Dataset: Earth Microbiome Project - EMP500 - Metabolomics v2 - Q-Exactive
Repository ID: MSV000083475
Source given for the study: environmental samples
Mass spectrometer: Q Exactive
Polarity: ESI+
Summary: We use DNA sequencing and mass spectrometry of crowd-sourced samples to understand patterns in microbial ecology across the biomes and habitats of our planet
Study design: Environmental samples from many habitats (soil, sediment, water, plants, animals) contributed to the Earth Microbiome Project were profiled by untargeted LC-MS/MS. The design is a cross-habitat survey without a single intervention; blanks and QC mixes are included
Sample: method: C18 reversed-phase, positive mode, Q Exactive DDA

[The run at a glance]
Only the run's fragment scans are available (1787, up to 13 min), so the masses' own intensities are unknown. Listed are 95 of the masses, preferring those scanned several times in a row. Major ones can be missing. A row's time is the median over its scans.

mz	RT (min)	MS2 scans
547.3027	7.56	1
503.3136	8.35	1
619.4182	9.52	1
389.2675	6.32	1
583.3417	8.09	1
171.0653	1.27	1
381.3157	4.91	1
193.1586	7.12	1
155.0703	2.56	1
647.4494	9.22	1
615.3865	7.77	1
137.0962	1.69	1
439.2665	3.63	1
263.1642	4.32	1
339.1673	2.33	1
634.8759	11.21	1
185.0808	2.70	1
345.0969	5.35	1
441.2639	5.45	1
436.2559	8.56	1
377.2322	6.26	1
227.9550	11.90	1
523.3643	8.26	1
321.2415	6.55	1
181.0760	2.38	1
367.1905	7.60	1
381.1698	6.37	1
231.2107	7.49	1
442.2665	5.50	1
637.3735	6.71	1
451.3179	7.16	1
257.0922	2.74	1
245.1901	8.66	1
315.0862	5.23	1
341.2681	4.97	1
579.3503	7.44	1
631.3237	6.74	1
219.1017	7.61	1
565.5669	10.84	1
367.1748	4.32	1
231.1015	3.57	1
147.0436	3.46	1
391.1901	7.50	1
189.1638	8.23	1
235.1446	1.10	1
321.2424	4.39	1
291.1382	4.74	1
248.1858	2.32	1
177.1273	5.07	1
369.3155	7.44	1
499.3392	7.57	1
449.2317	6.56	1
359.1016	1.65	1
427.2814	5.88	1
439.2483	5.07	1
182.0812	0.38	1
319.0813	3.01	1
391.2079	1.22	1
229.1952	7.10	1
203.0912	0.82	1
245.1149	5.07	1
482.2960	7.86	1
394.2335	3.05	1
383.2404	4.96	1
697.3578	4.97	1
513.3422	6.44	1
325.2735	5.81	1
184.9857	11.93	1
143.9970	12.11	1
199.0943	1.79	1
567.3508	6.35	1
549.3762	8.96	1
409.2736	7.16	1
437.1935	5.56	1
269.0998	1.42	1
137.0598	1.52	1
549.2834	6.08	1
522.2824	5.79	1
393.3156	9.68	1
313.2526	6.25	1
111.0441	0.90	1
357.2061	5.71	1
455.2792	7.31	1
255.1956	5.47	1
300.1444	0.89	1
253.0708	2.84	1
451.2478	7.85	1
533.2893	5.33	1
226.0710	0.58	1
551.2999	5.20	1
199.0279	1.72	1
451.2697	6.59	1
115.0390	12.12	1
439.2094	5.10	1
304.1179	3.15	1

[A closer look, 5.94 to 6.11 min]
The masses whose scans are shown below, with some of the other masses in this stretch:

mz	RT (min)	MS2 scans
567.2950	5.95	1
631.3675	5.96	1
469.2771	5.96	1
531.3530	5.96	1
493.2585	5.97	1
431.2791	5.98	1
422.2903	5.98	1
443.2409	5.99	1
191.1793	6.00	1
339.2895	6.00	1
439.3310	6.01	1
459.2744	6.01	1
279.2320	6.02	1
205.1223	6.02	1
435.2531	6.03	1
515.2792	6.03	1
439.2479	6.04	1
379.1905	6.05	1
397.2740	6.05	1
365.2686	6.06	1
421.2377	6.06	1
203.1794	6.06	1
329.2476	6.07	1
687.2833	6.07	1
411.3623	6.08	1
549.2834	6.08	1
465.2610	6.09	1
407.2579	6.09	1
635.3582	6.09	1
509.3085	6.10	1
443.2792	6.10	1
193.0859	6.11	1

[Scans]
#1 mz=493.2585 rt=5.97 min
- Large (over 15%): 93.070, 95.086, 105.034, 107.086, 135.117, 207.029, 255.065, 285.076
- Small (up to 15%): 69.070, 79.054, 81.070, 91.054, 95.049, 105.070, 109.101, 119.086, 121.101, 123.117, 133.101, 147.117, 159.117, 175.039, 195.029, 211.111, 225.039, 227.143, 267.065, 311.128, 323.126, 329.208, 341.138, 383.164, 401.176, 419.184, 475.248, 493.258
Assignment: Composition C30H37O6+; not identified further. (p = 0.99).
Peak formulas, by exact mass:
  493.258 = C30H37O6+ (precursor)
  475.248 = C30H35O5+
  341.138 = C20H21O5+
  311.128 = C19H19O4+
  285.076 = C16H13O5+
  267.065 = C16H11O4+
  255.065 = C15H11O4+
  225.039 = C10H9O6+
  207.029 = C10H7O5+
  195.029 = C9H7O5+
  147.117 = C11H15+
  119.086 = C9H11+
  109.101 = C8H13+
  107.086 = C8H11+
  105.070 = C8H9+
  105.034 = C7H5O+
  95.086 = C7H11+
  95.049 = C6H7O+
  93.070 = C7H9+
  91.054 = C7H7+
  81.070 = C6H9+
  79.054 = C6H7+
  69.070 = C5H9+

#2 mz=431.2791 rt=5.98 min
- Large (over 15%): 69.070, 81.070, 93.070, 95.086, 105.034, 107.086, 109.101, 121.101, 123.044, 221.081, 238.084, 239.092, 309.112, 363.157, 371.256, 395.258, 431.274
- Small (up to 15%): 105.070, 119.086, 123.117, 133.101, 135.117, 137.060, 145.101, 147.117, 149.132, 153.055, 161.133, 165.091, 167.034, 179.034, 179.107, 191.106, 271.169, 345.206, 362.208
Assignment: Precursor loses 2 H2O to 395.258. Fragments with one fitting formula: 161.133 C12H17+, 153.055 C8H9O3+, 149.132 C11H17+, 147.117 C11H15+, 145.101 C11H13+, 137.060 C8H9O2+, 123.117 C9H15+, 123.044 C7H7O2+, 119.086 C9H11+, 109.101 C8H13+, 107.086 C8H11+, 105.070 C8H9+, 95.086 C7H11+, 93.070 C7H9+, 81.070 C6H9+, 69.070 C5H9+. No formula scored well. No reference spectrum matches.

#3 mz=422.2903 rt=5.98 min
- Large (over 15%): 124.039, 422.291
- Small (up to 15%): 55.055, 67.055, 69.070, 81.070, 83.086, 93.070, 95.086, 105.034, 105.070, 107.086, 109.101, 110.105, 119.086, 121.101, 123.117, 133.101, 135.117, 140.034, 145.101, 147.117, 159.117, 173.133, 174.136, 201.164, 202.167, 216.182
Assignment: Composition C24H40NO5+; not identified further. (p = 0.92).
Peak formulas, by exact mass:
  422.291 = C24H40NO5+ (precursor)
  124.039 = C6H6NO2+
  119.086 = C9H11+
  109.101 = C8H13+
  107.086 = C8H11+
  105.034 = C7H5O+
  95.086 = C7H11+
  81.070 = C6H9+
  69.070 = C5H9+

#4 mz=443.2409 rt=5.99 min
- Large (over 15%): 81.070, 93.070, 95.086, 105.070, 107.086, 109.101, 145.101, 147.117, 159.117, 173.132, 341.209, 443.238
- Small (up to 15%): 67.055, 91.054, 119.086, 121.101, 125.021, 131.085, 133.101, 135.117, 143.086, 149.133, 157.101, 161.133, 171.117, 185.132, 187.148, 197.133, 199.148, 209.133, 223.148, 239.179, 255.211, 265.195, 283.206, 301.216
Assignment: Likely formula C24H36O6 ([M+Na]+, ion C24H36NaO6+). (p = 0.97).
Peak formulas, by exact mass:
  443.238 = C24H36NaO6+ (precursor)
  341.209 = C20H30NaO3+
  301.216 = C20H29O2+
  283.206 = C20H27O+
  265.195 = C20H25+
  255.211 = C19H27+
  239.179 = C18H23+
  223.148 = C17H19+
  209.133 = C16H17+
  199.148 = C15H19+
  197.133 = C15H17+
  187.148 = C14H19+
  185.132 = C14H17+
  173.132 = C13H17+
  171.117 = C13H15+
  161.133 = C12H17+
  159.117 = C12H15+
  157.101 = C12H13+
  149.133 = C11H17+
  147.117 = C11H15+
  145.101 = C11H13+
  143.086 = C11H11+
  131.085 = C10H11+
  125.021 = C4H6NaO3+
  119.086 = C9H11+
  109.101 = C8H13+
  107.086 = C8H11+
  105.070 = C8H9+
  95.086 = C7H11+
  93.070 = C7H9+
  91.054 = C7H7+
  81.070 = C6H9+
  67.055 = C5H7+

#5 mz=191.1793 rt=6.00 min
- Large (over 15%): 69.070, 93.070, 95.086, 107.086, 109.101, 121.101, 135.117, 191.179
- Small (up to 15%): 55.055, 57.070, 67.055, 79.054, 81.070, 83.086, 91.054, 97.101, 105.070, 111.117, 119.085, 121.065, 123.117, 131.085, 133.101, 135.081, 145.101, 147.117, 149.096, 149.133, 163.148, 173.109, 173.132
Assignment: Composition C14H23+; not identified further. (p = 1.00).
Peak formulas, by exact mass:
  191.179 = C14H23+ (precursor)
  163.148 = C12H19+
  149.133 = C11H17+
  147.117 = C11H15+
  123.117 = C9H15+
  119.085 = C9H11+
  109.101 = C8H13+
  107.086 = C8H11+
  105.070 = C8H9+
  97.101 = C7H13+
  95.086 = C7H11+
  93.070 = C7H9+
  91.054 = C7H7+
  83.086 = C6H11+
  81.070 = C6H9+
  79.054 = C6H7+
  69.070 = C5H9+
  67.055 = C5H7+
  57.070 = C4H9+
  55.055 = C4H7+

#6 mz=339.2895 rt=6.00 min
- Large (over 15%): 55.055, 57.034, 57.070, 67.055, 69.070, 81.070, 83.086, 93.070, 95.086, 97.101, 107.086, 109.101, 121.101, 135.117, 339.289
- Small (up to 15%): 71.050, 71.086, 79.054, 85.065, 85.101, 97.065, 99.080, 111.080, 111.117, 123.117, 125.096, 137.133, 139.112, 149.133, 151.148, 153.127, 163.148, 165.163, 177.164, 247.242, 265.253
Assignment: Likely formula C21H40O4 ([M+H-H2O]+, ion C21H39O3+). (p = 0.98).
Peak formulas, by exact mass:
  339.289 = C21H39O3+ (precursor)
  265.253 = C18H33O+
  247.242 = C18H31+
  163.148 = C12H19+
  153.127 = C10H17O+
  149.133 = C11H17+
  139.112 = C9H15O+
  137.133 = C10H17+
  125.096 = C8H13O+
  123.117 = C9H15+
  111.117 = C8H15+
  111.080 = C7H11O+
  109.101 = C8H13+
  107.086 = C8H11+
  97.101 = C7H13+
  97.065 = C6H9O+
  95.086 = C7H11+
  93.070 = C7H9+
  85.101 = C6H13+
  85.065 = C5H9O+
  83.086 = C6H11+
  81.070 = C6H9+
  79.054 = C6H7+
  71.086 = C5H11+
  71.050 = C4H7O+
  69.070 = C5H9+
  67.055 = C5H7+
  57.070 = C4H9+
  57.034 = C3H5O+
  55.055 = C4H7+

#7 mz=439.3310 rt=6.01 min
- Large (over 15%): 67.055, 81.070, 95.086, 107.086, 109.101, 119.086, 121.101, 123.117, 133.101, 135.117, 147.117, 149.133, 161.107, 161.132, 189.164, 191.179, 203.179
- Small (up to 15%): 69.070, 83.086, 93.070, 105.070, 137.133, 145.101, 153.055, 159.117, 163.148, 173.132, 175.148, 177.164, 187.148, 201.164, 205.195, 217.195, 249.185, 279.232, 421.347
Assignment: Fragments with one fitting formula: 173.132 C13H17+, 163.148 C12H19+, 161.107 C10H13N2+, 159.117 C12H15+, 153.055 C8H9O3+, 149.133 C11H17+, 147.117 C11H15+, 145.101 C11H13+, 137.133 C10H17+, 123.117 C9H15+, 119.086 C9H11+, 109.101 C8H13+, 107.086 C8H11+, 105.070 C8H9+, 95.086 C7H11+, 93.070 C7H9+, 83.086 C6H11+, 81.070 C6H9+, 69.070 C5H9+, 67.055 C5H7+. Formula candidates: C28H43N2O2+, score 0.22. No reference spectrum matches.

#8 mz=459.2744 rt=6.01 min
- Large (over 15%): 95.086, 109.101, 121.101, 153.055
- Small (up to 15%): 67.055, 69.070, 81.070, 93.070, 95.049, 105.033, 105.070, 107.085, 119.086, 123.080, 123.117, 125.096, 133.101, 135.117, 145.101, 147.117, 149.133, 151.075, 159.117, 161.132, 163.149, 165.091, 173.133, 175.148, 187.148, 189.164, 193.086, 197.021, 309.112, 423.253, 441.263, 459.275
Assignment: Composition C27H39O6+; not identified further. (p = 1.00).
Peak formulas, by exact mass:
  459.275 = C27H39O6+ (precursor)
  441.263 = C27H37O5+
  423.253 = C27H35O4+
  193.086 = C11H13O3+
  189.164 = C14H21+
  187.148 = C14H19+
  175.148 = C13H19+
  173.133 = C13H17+
  161.132 = C12H17+
  159.117 = C12H15+
  153.055 = C8H9O3+
  151.075 = C9H11O2+
  149.133 = C11H17+
  147.117 = C11H15+
  145.101 = C11H13+
  123.117 = C9H15+
  123.080 = C8H11O+
  119.086 = C9H11+
  109.101 = C8H13+
  107.085 = C8H11+
  105.070 = C8H9+
  105.033 = C7H5O+
  95.086 = C7H11+
  95.049 = C6H7O+
  93.070 = C7H9+
  81.070 = C6H9+
  69.070 = C5H9+
  67.055 = C5H7+

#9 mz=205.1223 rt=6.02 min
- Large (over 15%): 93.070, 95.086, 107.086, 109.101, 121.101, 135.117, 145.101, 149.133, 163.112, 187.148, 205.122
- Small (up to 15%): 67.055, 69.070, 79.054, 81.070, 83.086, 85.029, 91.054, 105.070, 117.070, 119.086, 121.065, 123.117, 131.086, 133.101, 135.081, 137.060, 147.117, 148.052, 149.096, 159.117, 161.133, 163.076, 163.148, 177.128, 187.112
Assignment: Composition C13H17O2+; not identified further. (p = 0.99).
Peak formulas, by exact mass:
  205.122 = C13H17O2+ (precursor)
  187.112 = C13H15O+
  177.128 = C12H17O+
  163.112 = C11H15O+
  163.076 = C10H11O2+
  161.133 = C12H17+
  159.117 = C12H15+
  149.133 = C11H17+
  149.096 = C10H13O+
  148.052 = C9H8O2+•
  147.117 = C11H15+
  145.101 = C11H13+
  137.060 = C8H9O2+
  135.081 = C9H11O+
  131.086 = C10H11+
  123.117 = C9H15+
  121.065 = C8H9O+
  119.086 = C9H11+
  117.070 = C9H9+
  109.101 = C8H13+
  107.086 = C8H11+
  105.070 = C8H9+
  95.086 = C7H11+
  93.070 = C7H9+
  91.054 = C7H7+
  85.029 = C4H5O2+
  83.086 = C6H11+
  81.070 = C6H9+
  79.054 = C6H7+
  69.070 = C5H9+
  67.055 = C5H7+

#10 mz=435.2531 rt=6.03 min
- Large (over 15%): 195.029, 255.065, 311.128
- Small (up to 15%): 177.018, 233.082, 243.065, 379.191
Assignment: Likely formula C28H34O4 ([M+H]+, ion C28H35O4+). (p = 0.72).
Peak formulas, by exact mass:
  379.191 = C24H27O4+
  311.128 = C19H19O4+
  255.065 = C15H11O4+
  177.018 = C9H5O4+

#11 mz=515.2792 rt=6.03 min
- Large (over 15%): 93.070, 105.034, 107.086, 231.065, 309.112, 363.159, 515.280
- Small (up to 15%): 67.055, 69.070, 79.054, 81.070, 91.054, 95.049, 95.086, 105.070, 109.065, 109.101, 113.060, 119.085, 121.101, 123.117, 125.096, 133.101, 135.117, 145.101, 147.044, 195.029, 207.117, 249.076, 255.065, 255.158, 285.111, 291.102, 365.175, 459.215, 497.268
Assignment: Composition C33H39O5+; not identified further. (p = 0.91).
Peak formulas, by exact mass:
  515.280 = C33H39O5+ (precursor)
  365.175 = C23H25O4+
  363.159 = C23H23O4+
  309.112 = C19H17O4+
  285.111 = C17H17O4+
  231.065 = C13H11O4+
  123.117 = C9H15+
  113.060 = C6H9O2+
  109.101 = C8H13+
  109.065 = C7H9O+
  107.086 = C8H11+
  105.070 = C8H9+
  105.034 = C7H5O+
  95.086 = C7H11+
  95.049 = C6H7O+
  93.070 = C7H9+
  91.054 = C7H7+
  81.070 = C6H9+
  79.054 = C6H7+
  69.070 = C5H9+

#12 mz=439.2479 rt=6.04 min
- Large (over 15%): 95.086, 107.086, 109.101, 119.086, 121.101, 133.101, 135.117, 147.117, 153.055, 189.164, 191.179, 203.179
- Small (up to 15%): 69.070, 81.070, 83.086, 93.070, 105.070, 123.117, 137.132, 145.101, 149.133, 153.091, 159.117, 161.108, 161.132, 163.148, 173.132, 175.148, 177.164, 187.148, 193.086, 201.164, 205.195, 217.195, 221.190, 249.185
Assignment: Ion formula probably C27H35O5+. (p = 0.89).
Peak formulas, by exact mass:
  249.185 = C16H25O2+
  221.190 = C15H25O+
  217.195 = C16H25+
  205.195 = C15H25+
  203.179 = C15H23+
  201.164 = C15H21+
  191.179 = C14H23+
  189.164 = C14H21+
  187.148 = C14H19+
  177.164 = C13H21+
  175.148 = C13H19+
  173.132 = C13H17+
  163.148 = C12H19+
  161.132 = C12H17+
  159.117 = C12H15+
  153.091 = C9H13O2+
  153.055 = C8H9O3+
  149.133 = C11H17+
  147.117 = C11H15+
  145.101 = C11H13+
  137.132 = C10H17+
  123.117 = C9H15+
  119.086 = C9H11+
  109.101 = C8H13+
  107.086 = C8H11+
  105.070 = C8H9+
  95.086 = C7H11+
  93.070 = C7H9+
  83.086 = C6H11+
  81.070 = C6H9+
  69.070 = C5H9+

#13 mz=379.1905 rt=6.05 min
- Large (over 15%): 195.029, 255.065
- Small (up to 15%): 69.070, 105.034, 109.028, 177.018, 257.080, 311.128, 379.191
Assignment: Ion formula probably C24H27O4+. (p = 0.51).
Peak formulas, by exact mass:
  379.191 = C24H27O4+ (precursor)
  255.065 = C15H11O4+
  177.018 = C9H5O4+
  105.034 = C7H5O+

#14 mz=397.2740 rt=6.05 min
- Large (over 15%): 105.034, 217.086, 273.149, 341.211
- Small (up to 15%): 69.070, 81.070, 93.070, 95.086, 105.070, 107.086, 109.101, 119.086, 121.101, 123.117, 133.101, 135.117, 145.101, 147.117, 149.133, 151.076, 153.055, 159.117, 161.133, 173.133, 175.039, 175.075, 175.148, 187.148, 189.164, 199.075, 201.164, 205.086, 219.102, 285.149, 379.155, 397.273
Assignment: Composition C26H37O3+; not identified further. (p = 1.00).
Peak formulas, by exact mass:
  397.273 = C26H37O3+ (precursor)
  341.211 = C22H29O3+
  273.149 = C17H21O3+
  217.086 = C13H13O3+
  205.086 = C12H13O3+
  175.075 = C11H11O2+
  175.039 = C10H7O3+
  173.133 = C13H17+
  159.117 = C12H15+
  147.117 = C11H15+
  145.101 = C11H13+
  123.117 = C9H15+
  119.086 = C9H11+
  109.101 = C8H13+
  107.086 = C8H11+
  105.034 = C7H5O+
  95.086 = C7H11+
  93.070 = C7H9+
  81.070 = C6H9+
  69.070 = C5H9+

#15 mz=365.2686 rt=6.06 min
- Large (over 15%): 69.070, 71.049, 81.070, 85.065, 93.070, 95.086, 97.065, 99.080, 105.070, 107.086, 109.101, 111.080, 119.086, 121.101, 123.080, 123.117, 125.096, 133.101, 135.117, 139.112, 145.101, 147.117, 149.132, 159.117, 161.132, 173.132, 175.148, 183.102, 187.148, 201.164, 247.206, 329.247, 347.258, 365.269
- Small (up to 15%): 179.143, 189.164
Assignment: Composition C22H37O4+; not identified further. (p = 1.00).
Peak formulas, by exact mass:
  365.269 = C22H37O4+ (precursor)
  347.258 = C22H35O3+
  329.247 = C22H33O2+
  247.206 = C17H27O+
  201.164 = C15H21+
  189.164 = C14H21+
  187.148 = C14H19+
  183.102 = C10H15O3+
  179.143 = C12H19O+
  175.148 = C13H19+
  173.132 = C13H17+
  161.132 = C12H17+
  159.117 = C12H15+
  149.132 = C11H17+
  147.117 = C11H15+
  145.101 = C11H13+
  139.112 = C9H15O+
  125.096 = C8H13O+
  123.117 = C9H15+
  123.080 = C8H11O+
  119.086 = C9H11+
  111.080 = C7H11O+
  109.101 = C8H13+
  107.086 = C8H11+
  105.070 = C8H9+
  99.080 = C6H11O+
  97.065 = C6H9O+
  95.086 = C7H11+
  93.070 = C7H9+
  85.065 = C5H9O+
  81.070 = C6H9+
  71.049 = C4H7O+
  69.070 = C5H9+

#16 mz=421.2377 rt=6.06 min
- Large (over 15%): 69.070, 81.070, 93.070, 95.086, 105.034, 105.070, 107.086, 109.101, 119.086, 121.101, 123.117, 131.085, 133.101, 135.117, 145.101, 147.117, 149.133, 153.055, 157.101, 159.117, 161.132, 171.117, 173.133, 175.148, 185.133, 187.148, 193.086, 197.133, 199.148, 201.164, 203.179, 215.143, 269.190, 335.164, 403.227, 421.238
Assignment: Composition C27H33O4+; not identified further. (p = 0.99).
Peak formulas, by exact mass:
  421.238 = C27H33O4+ (precursor)
  403.227 = C27H31O3+
  335.164 = C22H23O3+
  269.190 = C19H25O+
  215.143 = C15H19O+
  203.179 = C15H23+
  201.164 = C15H21+
  199.148 = C15H19+
  197.133 = C15H17+
  193.086 = C11H13O3+
  187.148 = C14H19+
  185.133 = C14H17+
  175.148 = C13H19+
  173.133 = C13H17+
  171.117 = C13H15+
  161.132 = C12H17+
  159.117 = C12H15+
  157.101 = C12H13+
  153.055 = C8H9O3+
  149.133 = C11H17+
  147.117 = C11H15+
  145.101 = C11H13+
  131.085 = C10H11+
  123.117 = C9H15+
  119.086 = C9H11+
  109.101 = C8H13+
  107.086 = C8H11+
  105.070 = C8H9+
  105.034 = C7H5O+
  95.086 = C7H11+
  93.070 = C7H9+
  81.070 = C6H9+
  69.070 = C5H9+

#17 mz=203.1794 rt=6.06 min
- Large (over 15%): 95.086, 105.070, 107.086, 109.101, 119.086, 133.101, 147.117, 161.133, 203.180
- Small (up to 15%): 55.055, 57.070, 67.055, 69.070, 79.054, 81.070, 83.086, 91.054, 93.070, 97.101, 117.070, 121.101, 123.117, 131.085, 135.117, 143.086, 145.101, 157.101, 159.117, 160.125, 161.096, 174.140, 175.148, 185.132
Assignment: Composition C15H23+; not identified further. (p = 1.00).
Peak formulas, by exact mass:
  203.180 = C15H23+ (precursor)
  175.148 = C13H19+
  161.133 = C12H17+
  159.117 = C12H15+
  147.117 = C11H15+
  145.101 = C11H13+
  123.117 = C9H15+
  119.086 = C9H11+
  109.101 = C8H13+
  107.086 = C8H11+
  105.070 = C8H9+
  95.086 = C7H11+
  93.070 = C7H9+
  91.054 = C7H7+
  83.086 = C6H11+
  81.070 = C6H9+
  79.054 = C6H7+
  69.070 = C5H9+
  67.055 = C5H7+
  55.055 = C4H7+

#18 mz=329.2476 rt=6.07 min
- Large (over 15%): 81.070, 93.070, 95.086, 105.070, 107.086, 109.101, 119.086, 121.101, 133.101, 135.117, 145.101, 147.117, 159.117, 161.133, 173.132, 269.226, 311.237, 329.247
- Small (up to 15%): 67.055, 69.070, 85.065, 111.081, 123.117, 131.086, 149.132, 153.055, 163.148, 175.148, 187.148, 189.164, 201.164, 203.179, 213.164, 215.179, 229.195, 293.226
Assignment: Level 3: related to the [M+H-H2O]+ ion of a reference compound, CC(C=O)=CCCC(C)C1CCC(C)C12CC=C(C)C(O)C2, with +C2H2O (+42.0106 Da). Ion formula C22H33O2+. Reads as an acetyl group added. The formula is firmer than the structure.
Peak formulas, by exact mass:
  329.247 = C22H33O2+ (precursor)
  311.237 = C22H31O+
  269.226 = C20H29+
  229.195 = C17H25+
  215.179 = C16H23+
  213.164 = C16H21+
  203.179 = C15H23+
  201.164 = C15H21+
  189.164 = C14H21+
  187.148 = C14H19+
  175.148 = C13H19+
  173.132 = C13H17+
  163.148 = C12H19+
  161.133 = C12H17+
  159.117 = C12H15+
  149.132 = C11H17+
  147.117 = C11H15+
  145.101 = C11H13+
  131.086 = C10H11+
  123.117 = C9H15+
  119.086 = C9H11+
  111.081 = C7H11O+
  109.101 = C8H13+
  107.086 = C8H11+
  105.070 = C8H9+
  95.086 = C7H11+
  93.070 = C7H9+
  81.070 = C6H9+
  69.070 = C5H9+
  67.055 = C5H7+

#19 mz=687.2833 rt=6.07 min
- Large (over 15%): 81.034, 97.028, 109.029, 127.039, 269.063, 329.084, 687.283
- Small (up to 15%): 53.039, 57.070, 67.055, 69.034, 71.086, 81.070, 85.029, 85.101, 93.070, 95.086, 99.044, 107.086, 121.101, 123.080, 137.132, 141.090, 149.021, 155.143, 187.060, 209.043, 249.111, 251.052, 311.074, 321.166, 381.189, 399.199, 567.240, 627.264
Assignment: Fragments with one fitting formula: 155.143 C10H19O+, 127.039 C6H7O3+, 109.029 C6H5O2+, 97.028 C5H5O2+, 95.086 C7H11+, 81.070 C6H9+, 81.034 C5H5O+, 71.086 C5H11+, 69.034 C4H5O+. Formula candidates: C30H48NaO16+, score 0.23. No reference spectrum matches.

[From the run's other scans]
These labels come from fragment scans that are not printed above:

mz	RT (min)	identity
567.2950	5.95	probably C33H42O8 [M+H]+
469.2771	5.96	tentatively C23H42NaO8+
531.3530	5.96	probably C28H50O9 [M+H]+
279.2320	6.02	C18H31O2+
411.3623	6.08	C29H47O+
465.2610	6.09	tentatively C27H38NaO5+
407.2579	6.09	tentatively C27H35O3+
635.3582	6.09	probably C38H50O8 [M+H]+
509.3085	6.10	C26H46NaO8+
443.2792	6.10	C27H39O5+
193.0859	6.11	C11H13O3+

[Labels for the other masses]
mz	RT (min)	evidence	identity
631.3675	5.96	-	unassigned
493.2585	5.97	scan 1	C30H37O6+
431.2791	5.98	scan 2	unassigned
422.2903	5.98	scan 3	C24H40NO5+
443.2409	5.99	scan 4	probably C24H36O6 [M+Na]+
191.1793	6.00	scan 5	C14H23+
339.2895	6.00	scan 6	probably C21H40O4 [M+H-H2O]+
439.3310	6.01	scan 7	unassigned
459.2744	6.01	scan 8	C27H39O6+
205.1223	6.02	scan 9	C13H17O2+
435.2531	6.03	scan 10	probably C28H34O4 [M+H]+
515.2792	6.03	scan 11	C33H39O5+
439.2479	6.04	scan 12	tentatively C27H35O5+
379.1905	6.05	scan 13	tentatively C24H27O4+
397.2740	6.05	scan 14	C26H37O3+
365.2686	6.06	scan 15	C22H37O4+
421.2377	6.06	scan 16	C27H33O4+
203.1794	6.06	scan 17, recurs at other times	C15H23+ (perhaps background, or a peak's tail)
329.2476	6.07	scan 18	C22H33O2+
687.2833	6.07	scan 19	unassigned
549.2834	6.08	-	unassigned